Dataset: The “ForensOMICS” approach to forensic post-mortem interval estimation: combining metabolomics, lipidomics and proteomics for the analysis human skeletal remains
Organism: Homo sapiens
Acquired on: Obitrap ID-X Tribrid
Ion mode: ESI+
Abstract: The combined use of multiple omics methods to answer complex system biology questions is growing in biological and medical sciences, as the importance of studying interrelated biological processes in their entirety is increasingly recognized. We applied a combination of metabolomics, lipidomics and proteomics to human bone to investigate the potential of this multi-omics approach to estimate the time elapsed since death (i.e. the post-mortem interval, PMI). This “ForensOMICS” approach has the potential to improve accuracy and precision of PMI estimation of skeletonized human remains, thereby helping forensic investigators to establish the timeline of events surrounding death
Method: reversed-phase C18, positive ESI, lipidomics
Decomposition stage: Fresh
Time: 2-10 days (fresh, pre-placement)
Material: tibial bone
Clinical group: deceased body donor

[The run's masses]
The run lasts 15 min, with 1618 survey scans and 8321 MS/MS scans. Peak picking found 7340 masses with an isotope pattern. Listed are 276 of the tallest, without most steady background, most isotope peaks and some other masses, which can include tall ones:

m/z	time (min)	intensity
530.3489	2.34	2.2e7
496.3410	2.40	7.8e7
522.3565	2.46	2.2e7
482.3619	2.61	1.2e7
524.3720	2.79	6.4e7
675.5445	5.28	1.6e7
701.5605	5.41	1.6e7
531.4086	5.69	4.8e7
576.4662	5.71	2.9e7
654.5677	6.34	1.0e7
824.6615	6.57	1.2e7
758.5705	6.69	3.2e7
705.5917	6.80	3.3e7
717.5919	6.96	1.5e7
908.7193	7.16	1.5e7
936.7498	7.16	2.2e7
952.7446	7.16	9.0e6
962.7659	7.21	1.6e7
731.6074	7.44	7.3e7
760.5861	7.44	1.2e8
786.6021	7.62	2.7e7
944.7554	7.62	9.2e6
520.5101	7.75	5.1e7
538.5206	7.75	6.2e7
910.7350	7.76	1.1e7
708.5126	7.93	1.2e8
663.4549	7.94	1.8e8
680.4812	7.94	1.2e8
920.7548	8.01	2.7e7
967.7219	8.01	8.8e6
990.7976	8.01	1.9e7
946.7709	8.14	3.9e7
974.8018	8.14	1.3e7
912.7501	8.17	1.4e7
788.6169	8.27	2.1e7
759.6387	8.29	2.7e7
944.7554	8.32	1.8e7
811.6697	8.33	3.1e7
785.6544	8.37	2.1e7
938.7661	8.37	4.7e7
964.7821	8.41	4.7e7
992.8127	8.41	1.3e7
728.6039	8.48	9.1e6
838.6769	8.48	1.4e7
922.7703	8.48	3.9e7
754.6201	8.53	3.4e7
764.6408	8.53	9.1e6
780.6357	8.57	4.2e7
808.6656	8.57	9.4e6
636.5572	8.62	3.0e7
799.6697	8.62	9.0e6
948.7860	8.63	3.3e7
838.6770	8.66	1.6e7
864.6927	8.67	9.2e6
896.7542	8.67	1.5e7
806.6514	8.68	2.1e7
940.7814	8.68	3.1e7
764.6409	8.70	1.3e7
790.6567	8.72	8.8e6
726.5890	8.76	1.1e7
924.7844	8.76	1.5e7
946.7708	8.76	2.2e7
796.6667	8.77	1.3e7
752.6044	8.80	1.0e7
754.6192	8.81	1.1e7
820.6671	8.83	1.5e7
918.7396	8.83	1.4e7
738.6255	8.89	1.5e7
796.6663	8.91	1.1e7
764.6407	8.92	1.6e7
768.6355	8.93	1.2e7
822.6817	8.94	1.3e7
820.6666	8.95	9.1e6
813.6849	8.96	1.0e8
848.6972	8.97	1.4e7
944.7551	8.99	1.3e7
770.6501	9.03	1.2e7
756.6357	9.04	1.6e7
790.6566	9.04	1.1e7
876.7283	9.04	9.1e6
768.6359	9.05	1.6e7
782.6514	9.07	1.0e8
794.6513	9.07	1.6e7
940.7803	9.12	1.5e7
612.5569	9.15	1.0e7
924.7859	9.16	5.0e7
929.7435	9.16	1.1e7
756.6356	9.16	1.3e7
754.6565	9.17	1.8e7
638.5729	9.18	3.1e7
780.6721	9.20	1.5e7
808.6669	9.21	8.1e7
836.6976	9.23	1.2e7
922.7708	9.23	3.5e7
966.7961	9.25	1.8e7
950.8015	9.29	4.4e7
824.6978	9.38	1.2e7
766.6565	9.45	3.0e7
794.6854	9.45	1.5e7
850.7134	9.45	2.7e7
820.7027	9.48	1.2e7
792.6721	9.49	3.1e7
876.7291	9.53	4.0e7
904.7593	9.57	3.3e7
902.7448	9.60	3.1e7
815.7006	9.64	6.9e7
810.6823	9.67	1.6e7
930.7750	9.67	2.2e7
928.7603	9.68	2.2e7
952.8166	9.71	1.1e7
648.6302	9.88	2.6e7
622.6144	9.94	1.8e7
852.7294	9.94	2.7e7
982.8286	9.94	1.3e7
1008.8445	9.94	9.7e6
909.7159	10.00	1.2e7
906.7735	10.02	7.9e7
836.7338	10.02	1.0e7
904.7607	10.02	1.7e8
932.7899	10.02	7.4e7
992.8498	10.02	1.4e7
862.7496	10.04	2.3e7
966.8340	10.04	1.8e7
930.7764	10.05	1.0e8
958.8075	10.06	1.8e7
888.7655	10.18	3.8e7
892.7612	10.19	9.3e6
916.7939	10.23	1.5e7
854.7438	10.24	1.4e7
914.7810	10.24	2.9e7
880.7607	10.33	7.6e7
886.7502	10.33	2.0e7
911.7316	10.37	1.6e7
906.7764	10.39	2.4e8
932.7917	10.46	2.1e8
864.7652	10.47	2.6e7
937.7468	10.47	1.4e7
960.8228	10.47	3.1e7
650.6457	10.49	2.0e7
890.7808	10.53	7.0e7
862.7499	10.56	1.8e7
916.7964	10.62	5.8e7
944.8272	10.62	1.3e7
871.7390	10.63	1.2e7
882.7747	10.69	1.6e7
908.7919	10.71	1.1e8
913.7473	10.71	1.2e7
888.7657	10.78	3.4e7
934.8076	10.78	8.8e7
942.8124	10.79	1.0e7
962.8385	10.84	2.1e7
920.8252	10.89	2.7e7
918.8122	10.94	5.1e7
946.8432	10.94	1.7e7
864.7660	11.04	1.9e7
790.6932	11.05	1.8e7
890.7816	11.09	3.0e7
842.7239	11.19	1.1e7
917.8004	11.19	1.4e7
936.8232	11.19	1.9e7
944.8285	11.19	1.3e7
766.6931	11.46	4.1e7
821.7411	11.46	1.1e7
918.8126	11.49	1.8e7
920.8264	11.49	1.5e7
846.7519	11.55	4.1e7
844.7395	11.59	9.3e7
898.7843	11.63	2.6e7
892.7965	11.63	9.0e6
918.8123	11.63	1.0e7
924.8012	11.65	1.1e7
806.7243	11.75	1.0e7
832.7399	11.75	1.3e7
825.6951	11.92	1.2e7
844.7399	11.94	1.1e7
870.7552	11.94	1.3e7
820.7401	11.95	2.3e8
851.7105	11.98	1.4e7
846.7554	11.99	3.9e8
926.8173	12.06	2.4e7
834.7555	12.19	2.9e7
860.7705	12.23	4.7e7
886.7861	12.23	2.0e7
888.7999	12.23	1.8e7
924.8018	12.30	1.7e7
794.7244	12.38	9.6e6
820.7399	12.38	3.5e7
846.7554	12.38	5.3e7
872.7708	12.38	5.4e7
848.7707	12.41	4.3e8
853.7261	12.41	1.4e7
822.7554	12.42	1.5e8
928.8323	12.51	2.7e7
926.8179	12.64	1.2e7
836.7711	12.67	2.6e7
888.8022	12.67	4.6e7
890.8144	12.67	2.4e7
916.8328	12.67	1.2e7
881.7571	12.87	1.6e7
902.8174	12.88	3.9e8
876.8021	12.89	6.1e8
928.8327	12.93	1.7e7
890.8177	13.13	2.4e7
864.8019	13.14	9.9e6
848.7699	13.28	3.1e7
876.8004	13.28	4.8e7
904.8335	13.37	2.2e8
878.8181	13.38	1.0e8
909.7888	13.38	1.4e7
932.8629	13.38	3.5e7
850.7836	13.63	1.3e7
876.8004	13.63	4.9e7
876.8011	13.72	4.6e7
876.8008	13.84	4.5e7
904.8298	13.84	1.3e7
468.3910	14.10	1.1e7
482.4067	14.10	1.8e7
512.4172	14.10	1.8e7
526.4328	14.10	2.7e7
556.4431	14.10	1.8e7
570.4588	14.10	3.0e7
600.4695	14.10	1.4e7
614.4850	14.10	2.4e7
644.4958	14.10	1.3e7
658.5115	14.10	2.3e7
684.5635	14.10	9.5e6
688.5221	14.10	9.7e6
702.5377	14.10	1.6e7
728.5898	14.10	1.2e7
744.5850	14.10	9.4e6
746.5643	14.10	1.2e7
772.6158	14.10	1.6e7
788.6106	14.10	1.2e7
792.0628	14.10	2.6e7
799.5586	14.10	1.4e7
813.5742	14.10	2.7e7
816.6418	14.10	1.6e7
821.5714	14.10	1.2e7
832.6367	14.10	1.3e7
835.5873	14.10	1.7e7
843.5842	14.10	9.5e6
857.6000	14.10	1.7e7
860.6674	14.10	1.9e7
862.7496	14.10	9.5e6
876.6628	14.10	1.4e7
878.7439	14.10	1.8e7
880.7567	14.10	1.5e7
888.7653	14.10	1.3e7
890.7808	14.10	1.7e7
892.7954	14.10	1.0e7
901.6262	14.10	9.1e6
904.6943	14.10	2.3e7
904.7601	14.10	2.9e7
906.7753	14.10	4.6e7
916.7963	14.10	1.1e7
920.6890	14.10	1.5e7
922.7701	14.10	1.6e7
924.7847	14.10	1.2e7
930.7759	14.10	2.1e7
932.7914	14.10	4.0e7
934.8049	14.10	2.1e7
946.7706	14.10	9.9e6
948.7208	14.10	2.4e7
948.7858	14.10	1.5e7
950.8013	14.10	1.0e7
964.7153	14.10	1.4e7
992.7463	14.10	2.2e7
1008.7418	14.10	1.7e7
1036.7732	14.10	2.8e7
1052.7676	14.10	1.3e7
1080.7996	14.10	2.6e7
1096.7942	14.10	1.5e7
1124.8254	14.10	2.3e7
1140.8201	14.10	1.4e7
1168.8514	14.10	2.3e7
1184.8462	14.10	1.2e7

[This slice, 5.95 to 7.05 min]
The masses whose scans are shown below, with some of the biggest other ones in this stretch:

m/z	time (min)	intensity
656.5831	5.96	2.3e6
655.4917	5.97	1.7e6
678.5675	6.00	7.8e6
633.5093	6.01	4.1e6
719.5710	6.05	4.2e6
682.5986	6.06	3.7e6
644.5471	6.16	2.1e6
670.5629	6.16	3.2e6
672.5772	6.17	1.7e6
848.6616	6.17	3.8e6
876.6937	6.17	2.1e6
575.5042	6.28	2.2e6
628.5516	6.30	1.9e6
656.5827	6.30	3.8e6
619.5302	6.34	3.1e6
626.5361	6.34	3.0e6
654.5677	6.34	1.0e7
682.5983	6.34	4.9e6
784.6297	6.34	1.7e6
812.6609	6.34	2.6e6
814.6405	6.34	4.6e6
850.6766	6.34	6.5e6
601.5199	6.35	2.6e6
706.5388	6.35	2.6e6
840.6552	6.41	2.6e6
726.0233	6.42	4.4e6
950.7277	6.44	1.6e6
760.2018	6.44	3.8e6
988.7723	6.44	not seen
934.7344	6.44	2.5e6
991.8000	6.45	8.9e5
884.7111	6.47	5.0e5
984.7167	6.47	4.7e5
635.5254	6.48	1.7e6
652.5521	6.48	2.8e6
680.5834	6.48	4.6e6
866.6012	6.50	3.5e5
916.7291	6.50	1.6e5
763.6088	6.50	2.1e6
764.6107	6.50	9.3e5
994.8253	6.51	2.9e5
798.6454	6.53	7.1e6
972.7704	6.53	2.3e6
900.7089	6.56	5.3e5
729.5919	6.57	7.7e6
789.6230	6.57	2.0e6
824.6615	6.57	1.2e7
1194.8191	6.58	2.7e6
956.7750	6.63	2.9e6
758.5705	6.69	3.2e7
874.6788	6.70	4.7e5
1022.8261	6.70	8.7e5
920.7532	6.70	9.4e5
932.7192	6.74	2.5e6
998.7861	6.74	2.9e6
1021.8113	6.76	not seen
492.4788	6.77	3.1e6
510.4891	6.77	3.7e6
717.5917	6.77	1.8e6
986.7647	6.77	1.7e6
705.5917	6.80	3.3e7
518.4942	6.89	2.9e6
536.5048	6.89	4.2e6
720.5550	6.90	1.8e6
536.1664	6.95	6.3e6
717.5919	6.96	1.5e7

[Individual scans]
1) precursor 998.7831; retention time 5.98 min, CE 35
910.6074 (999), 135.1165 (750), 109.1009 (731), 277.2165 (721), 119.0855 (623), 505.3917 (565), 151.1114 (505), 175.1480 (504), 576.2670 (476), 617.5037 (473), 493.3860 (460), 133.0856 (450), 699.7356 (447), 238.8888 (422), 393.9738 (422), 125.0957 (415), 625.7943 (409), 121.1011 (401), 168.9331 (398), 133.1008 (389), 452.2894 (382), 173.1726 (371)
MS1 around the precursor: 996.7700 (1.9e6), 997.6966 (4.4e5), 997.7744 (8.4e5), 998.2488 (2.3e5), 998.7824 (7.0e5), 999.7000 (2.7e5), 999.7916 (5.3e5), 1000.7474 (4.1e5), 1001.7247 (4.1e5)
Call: Fragments with one fitting formula: 125.0957 C8H13O+, 119.0855 C9H11+, 109.1009 C8H13+.

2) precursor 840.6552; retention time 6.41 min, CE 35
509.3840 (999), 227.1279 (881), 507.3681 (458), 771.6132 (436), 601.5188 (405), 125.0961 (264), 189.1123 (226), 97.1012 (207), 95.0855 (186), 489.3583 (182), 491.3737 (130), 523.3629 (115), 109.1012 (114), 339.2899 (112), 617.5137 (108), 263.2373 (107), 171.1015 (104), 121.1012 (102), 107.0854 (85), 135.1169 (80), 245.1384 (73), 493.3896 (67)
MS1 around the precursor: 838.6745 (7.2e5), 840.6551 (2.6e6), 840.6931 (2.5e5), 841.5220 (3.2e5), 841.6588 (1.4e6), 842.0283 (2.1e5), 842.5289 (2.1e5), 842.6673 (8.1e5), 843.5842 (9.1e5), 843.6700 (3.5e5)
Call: Fragments with one fitting formula: 171.1015 C9H15O3+, 125.0961 C8H13O+, 109.1012 C8H13+, 97.1012 C7H13+, 95.0855 C7H11+.

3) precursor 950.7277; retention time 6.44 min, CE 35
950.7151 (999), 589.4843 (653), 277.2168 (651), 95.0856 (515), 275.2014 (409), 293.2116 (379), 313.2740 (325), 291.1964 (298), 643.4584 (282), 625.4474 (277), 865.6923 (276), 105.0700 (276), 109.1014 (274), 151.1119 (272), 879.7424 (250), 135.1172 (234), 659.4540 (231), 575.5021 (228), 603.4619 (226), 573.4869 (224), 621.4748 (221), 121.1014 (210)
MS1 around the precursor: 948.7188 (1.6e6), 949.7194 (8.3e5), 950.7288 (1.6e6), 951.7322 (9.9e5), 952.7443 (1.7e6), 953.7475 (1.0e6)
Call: Fragments with one fitting formula: 151.1119 C10H15O+, 109.1014 C8H13+, 105.0700 C8H9+, 95.0856 C7H11+.

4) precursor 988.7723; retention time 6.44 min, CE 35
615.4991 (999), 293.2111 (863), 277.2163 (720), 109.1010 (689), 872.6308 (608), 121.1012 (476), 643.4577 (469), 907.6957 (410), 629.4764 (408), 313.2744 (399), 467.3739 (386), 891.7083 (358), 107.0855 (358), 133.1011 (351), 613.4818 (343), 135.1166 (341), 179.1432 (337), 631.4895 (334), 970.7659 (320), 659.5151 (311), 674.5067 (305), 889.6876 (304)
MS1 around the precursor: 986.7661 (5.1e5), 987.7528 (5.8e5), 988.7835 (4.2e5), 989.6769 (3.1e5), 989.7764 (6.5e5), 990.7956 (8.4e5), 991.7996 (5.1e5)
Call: Best ion formula, uncertain: C59H107NO8P+. (p = 0.52)

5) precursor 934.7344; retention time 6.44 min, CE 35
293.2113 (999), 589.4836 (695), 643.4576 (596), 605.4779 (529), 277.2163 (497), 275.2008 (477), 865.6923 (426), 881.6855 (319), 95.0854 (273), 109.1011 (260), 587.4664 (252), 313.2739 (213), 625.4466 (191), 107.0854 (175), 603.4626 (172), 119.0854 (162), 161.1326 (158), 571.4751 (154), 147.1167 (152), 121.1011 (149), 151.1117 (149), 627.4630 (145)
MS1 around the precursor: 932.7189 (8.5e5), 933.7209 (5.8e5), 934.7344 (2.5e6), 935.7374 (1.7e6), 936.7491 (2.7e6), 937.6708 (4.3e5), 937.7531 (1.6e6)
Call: Best ion formula, uncertain: C55H100NO10+.

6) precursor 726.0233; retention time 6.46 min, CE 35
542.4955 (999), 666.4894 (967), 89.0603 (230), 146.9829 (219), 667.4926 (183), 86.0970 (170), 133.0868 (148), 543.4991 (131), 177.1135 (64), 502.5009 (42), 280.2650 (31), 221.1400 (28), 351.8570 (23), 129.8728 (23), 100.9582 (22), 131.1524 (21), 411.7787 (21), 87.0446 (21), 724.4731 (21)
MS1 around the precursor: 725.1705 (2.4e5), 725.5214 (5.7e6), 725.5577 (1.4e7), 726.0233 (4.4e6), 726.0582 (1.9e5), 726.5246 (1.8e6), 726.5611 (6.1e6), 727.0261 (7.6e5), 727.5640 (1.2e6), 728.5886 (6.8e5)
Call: Fragments with one fitting formula: 89.0603 C4H9O2+, 86.0970 C5H12N+. Commonly read as 89.0603 (polyethylene glycol unit), 86.0970 (leucine or isoleucine immonium), though other structures fit. The spectrum may be mixed.

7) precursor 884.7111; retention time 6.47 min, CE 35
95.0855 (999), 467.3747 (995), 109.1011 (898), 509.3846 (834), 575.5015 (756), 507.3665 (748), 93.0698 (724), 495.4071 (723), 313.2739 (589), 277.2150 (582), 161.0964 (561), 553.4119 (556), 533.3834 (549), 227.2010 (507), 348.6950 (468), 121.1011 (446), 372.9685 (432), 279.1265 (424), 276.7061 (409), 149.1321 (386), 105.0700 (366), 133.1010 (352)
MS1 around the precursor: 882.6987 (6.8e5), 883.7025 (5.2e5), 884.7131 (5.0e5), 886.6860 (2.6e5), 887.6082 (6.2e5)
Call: Best ion formula, uncertain: C51H99NO8P+. (p = 0.52)

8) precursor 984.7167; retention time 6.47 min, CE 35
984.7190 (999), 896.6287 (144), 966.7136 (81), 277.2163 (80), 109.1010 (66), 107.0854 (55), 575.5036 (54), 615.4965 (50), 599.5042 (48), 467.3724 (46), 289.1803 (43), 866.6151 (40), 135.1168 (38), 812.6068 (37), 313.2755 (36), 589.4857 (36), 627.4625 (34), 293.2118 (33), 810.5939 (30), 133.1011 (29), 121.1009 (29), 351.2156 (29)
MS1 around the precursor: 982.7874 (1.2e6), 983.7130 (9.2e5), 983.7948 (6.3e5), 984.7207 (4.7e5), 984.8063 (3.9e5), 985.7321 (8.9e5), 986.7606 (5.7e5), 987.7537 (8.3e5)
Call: Fragments with one fitting formula: 109.1010 C8H13+, 107.0854 C8H11+.

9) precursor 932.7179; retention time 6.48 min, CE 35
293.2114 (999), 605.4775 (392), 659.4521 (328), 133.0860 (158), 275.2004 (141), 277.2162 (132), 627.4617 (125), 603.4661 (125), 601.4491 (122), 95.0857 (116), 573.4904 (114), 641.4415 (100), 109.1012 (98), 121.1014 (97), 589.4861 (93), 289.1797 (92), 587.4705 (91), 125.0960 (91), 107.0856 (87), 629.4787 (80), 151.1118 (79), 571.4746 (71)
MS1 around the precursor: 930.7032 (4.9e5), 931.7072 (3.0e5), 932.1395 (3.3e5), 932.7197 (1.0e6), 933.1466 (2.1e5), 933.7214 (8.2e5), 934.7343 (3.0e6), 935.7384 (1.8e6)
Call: Fragments with one fitting formula: 151.1118 C10H15O+, 125.0960 C8H13O+, 109.1012 C8H13+, 107.0856 C8H11+, 95.0857 C7H11+.

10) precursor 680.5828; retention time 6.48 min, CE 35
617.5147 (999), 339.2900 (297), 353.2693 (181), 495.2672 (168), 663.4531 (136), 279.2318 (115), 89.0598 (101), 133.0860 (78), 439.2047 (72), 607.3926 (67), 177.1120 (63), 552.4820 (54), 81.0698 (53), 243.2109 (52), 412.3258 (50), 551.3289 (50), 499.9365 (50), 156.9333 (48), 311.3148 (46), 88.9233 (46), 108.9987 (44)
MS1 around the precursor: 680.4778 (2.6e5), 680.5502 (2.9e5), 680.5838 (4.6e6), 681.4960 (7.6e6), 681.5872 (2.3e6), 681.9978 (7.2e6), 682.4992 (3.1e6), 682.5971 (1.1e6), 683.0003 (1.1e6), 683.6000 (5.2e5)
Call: Best ion formula, uncertain: C41H78NO6+.

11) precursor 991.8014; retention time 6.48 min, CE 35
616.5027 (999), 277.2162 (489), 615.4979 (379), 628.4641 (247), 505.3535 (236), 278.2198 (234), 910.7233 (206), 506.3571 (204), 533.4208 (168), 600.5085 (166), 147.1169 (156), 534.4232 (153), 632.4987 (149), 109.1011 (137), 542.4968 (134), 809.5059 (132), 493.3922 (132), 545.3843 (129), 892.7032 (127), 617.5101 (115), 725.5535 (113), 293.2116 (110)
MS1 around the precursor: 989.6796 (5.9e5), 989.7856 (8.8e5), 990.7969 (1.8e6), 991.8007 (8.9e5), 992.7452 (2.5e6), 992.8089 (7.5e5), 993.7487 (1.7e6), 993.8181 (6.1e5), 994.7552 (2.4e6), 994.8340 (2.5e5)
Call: Fragments with one fitting formula: 147.1169 C11H15+, 109.1011 C8H13+.

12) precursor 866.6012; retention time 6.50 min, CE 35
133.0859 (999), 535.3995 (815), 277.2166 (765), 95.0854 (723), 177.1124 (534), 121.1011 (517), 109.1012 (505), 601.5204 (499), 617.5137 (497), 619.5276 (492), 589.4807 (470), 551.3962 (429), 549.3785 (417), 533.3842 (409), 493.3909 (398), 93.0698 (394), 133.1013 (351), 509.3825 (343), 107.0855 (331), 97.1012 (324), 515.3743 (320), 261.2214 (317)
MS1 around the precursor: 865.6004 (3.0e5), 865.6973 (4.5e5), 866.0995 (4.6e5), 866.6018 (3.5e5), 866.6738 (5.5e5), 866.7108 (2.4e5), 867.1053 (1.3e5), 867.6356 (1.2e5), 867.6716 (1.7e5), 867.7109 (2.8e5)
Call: Fragments with one fitting formula: 109.1012 C8H13+, 107.0855 C8H11+, 97.1012 C7H13+, 95.0854 C7H11+, 93.0698 C7H9+. The spectrum may be mixed.

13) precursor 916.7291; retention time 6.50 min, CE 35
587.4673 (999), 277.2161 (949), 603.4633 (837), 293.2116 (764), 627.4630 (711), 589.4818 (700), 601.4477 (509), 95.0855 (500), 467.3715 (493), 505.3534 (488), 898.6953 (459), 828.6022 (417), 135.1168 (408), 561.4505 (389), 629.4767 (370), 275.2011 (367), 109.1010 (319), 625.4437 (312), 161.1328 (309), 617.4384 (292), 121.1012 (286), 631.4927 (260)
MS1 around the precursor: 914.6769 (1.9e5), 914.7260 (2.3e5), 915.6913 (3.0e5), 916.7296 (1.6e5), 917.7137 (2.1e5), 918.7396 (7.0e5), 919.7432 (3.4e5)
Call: Best ion formula, uncertain: C55H98NO9+.

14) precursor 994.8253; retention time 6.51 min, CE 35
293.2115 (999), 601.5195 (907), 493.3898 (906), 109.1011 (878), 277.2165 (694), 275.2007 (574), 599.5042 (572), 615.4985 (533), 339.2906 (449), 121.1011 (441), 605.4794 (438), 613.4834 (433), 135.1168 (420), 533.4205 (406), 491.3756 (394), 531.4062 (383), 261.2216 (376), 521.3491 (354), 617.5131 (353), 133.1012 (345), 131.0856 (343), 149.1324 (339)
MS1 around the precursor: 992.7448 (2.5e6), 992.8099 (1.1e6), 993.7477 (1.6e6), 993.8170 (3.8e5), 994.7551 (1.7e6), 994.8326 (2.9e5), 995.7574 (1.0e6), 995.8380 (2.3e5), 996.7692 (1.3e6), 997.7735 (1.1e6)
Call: Fragments with one fitting formula: 149.1324 C11H17+, 131.0856 C10H11+, 109.1011 C8H13+. The spectrum may be mixed.

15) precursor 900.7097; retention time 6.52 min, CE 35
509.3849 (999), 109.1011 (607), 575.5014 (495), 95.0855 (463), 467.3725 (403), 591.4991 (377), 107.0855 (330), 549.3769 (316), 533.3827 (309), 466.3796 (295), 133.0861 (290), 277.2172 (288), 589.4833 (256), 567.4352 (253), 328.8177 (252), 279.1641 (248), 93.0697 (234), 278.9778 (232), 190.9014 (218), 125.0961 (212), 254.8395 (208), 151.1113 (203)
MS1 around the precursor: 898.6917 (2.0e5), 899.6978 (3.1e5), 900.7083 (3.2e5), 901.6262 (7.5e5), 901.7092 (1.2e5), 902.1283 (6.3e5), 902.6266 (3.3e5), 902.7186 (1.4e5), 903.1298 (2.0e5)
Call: Best ion formula, uncertain: C58H94NO6+. This scan alone may not settle the call. (p = 0.76)

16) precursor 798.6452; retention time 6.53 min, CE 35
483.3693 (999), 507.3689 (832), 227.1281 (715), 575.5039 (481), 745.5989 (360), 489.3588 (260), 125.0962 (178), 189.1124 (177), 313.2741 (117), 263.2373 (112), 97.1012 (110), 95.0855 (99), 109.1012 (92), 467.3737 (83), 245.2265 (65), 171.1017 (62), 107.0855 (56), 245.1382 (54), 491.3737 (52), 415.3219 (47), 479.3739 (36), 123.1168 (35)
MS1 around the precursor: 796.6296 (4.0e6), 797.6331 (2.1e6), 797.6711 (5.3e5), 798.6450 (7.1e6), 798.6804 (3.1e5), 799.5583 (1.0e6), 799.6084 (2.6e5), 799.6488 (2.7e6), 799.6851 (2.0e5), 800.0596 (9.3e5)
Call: Best ion formula, uncertain: C46H88NO9+. (p = 0.69)

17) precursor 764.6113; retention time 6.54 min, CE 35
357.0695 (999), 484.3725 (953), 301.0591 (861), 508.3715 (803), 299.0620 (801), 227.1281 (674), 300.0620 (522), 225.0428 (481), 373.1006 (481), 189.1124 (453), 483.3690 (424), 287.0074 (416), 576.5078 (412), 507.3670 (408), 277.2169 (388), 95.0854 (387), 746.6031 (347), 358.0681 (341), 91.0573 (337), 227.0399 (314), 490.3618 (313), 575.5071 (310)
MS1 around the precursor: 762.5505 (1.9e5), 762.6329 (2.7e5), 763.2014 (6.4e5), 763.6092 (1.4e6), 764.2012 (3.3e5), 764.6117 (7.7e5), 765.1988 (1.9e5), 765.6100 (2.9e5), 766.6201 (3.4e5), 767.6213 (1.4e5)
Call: Fragments with one fitting formula: 95.0854 C7H11+.

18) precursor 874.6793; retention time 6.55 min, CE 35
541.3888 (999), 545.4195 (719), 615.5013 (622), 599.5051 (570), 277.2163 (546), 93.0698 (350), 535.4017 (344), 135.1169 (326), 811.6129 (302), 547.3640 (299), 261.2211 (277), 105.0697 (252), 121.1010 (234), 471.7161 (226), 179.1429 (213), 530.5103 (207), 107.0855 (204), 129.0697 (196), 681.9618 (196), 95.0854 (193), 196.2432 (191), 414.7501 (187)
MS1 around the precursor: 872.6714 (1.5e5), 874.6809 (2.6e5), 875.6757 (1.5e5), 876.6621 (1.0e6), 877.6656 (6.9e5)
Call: Fragments with one fitting formula: 129.0697 C10H9+, 107.0855 C8H11+, 105.0697 C8H9+, 95.0854 C7H11+, 93.0698 C7H9+.

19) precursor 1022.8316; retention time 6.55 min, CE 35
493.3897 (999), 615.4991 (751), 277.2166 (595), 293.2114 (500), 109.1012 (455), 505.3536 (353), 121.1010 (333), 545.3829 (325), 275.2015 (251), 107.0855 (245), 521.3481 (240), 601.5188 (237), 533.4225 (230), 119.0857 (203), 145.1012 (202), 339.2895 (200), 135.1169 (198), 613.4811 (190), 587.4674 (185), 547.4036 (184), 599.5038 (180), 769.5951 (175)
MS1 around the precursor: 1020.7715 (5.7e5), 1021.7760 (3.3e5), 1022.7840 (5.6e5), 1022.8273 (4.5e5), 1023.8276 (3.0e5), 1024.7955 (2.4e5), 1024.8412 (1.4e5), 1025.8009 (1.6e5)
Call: Fragments with one fitting formula: 145.1012 C11H13+, 119.0857 C9H11+, 109.1012 C8H13+, 107.0855 C8H11+. The spectrum may be mixed.

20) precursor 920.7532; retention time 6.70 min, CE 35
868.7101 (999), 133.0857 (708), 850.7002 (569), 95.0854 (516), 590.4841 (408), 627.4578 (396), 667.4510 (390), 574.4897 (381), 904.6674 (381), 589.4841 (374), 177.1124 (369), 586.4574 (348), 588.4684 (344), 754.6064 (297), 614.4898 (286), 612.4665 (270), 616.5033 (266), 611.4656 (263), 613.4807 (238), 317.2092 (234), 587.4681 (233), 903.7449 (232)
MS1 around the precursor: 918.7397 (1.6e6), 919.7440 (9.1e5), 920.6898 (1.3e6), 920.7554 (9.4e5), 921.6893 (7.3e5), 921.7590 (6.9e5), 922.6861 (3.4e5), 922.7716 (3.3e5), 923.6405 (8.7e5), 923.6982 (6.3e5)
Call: Fragments with one fitting formula: 95.0854 C7H11+. The spectrum may be mixed.

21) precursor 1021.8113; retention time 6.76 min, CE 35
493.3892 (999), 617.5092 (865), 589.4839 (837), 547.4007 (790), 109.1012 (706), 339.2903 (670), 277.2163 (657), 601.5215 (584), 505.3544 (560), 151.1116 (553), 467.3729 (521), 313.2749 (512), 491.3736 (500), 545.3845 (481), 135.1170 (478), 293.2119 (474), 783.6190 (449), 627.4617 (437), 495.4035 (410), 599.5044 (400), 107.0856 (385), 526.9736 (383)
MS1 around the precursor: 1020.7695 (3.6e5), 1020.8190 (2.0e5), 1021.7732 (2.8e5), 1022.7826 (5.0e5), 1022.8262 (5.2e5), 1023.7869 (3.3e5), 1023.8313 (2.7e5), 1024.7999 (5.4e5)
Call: Fragments with one fitting formula: 151.1116 C10H15O+, 109.1012 C8H13+, 107.0856 C8H11+.

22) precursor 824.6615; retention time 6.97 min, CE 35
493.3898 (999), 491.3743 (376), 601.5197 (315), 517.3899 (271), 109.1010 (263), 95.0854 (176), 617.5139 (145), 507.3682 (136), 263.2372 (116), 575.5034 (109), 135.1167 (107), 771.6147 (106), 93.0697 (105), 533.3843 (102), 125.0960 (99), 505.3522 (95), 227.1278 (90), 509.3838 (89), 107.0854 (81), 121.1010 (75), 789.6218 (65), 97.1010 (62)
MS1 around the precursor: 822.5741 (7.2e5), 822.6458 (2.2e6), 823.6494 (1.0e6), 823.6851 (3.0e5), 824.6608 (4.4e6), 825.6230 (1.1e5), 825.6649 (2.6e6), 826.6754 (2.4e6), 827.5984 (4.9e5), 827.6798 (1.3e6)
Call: Fragments with one fitting formula: 125.0960 C8H13O+, 109.1010 C8H13+, 107.0854 C8H11+, 95.0854 C7H11+, 93.0697 C7H9+.

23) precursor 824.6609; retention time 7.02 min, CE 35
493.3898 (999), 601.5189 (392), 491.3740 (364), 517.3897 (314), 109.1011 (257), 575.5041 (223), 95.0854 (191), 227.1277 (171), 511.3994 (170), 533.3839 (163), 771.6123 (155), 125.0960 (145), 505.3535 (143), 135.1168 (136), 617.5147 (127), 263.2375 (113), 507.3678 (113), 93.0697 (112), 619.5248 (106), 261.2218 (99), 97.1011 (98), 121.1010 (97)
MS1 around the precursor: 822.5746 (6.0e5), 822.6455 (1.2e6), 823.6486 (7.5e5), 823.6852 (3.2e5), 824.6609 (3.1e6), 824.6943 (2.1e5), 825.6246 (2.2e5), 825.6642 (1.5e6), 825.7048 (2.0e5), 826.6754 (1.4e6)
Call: Fragments with one fitting formula: 125.0960 C8H13O+, 109.1011 C8H13+, 97.1011 C7H13+, 95.0854 C7H11+, 93.0697 C7H9+.

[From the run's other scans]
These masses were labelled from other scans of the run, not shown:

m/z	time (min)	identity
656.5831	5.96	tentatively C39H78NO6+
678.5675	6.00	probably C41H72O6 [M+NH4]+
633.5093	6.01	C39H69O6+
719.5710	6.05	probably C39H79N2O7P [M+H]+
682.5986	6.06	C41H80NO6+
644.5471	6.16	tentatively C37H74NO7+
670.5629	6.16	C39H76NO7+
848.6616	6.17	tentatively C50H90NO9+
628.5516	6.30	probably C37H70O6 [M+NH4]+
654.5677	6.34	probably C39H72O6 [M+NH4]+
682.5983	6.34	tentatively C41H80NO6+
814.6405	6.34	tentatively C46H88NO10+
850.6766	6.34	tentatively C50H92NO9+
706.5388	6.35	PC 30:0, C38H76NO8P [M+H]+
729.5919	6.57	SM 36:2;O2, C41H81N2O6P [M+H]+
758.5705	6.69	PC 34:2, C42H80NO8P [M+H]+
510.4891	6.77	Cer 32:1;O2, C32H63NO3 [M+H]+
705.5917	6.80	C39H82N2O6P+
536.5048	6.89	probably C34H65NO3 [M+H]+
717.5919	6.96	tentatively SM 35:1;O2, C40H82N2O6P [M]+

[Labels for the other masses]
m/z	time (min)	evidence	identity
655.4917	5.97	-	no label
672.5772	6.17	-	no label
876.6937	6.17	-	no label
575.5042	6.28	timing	probably [M+H-2H2O]+ of the molecule that gives 628.5516 (C37H70O6)
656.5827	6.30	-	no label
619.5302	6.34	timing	probably [M+H-H2O]+ of the molecule that gives 654.5677 (C39H72O6)
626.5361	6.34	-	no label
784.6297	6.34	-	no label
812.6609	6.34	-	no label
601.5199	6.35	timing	probably [M+H-2H2O]+ of the molecule that gives 654.5677 (C39H72O6)
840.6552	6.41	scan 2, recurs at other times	no label (perhaps background, or a peak's tail)
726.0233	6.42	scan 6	no label
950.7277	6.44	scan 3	no label
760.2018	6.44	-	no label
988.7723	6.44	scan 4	tentatively C59H107NO8P+ (not in the survey scan, so doubtful)
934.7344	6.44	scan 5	tentatively C55H100NO10+
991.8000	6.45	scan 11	no label
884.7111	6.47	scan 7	tentatively C51H99NO8P+
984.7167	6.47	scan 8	no label
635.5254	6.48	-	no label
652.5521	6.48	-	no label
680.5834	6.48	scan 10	tentatively C41H78NO6+
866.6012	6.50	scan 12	no label
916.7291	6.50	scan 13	tentatively C55H98NO9+
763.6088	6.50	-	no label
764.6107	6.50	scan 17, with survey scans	probably an isotope peak of 763.6088
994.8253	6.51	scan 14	no label
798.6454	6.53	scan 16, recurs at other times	tentatively C46H88NO9+ (perhaps background, or a peak's tail)
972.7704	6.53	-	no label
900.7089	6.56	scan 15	tentatively C58H94NO6+
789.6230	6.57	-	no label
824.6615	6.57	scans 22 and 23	no label
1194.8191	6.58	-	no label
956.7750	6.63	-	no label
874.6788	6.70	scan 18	no label
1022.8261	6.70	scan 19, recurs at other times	no label (perhaps background, or a peak's tail)
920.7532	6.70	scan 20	no label
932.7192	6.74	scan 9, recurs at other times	no label (perhaps background, or a peak's tail)
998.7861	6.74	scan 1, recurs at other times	no label (perhaps background, or a peak's tail)
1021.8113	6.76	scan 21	no label
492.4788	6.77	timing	probably [M+H-H2O]+ of the molecule that gives 510.4891 (Cer 32:1;O2)
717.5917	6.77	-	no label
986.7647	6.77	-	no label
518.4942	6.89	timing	probably [M+H-H2O]+ of the molecule that gives 536.5048 (C34H65NO3)
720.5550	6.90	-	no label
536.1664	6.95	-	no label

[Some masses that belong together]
- At 6.30 min, 2 masses probably come from one molecule, C37H70O6: 628.5516 [M+NH4]+ and 575.5042 [M+H-2H2O]+.
- At 6.34 min, 3 masses probably come from one molecule, C39H72O6: 654.5677 [M+NH4]+, 619.5302 [M+H-H2O]+ and 601.5199 [M+H-2H2O]+.
- At 6.77 min, 2 masses probably come from one molecule, Cer 32:1;O2 (C32H63NO3): 510.4891 [M+H]+ and 492.4788 [M+H-H2O]+.
- At 6.89 min, 2 masses probably come from one molecule, C34H65NO3: 536.5048 [M+H]+ and 518.4942 [M+H-H2O]+.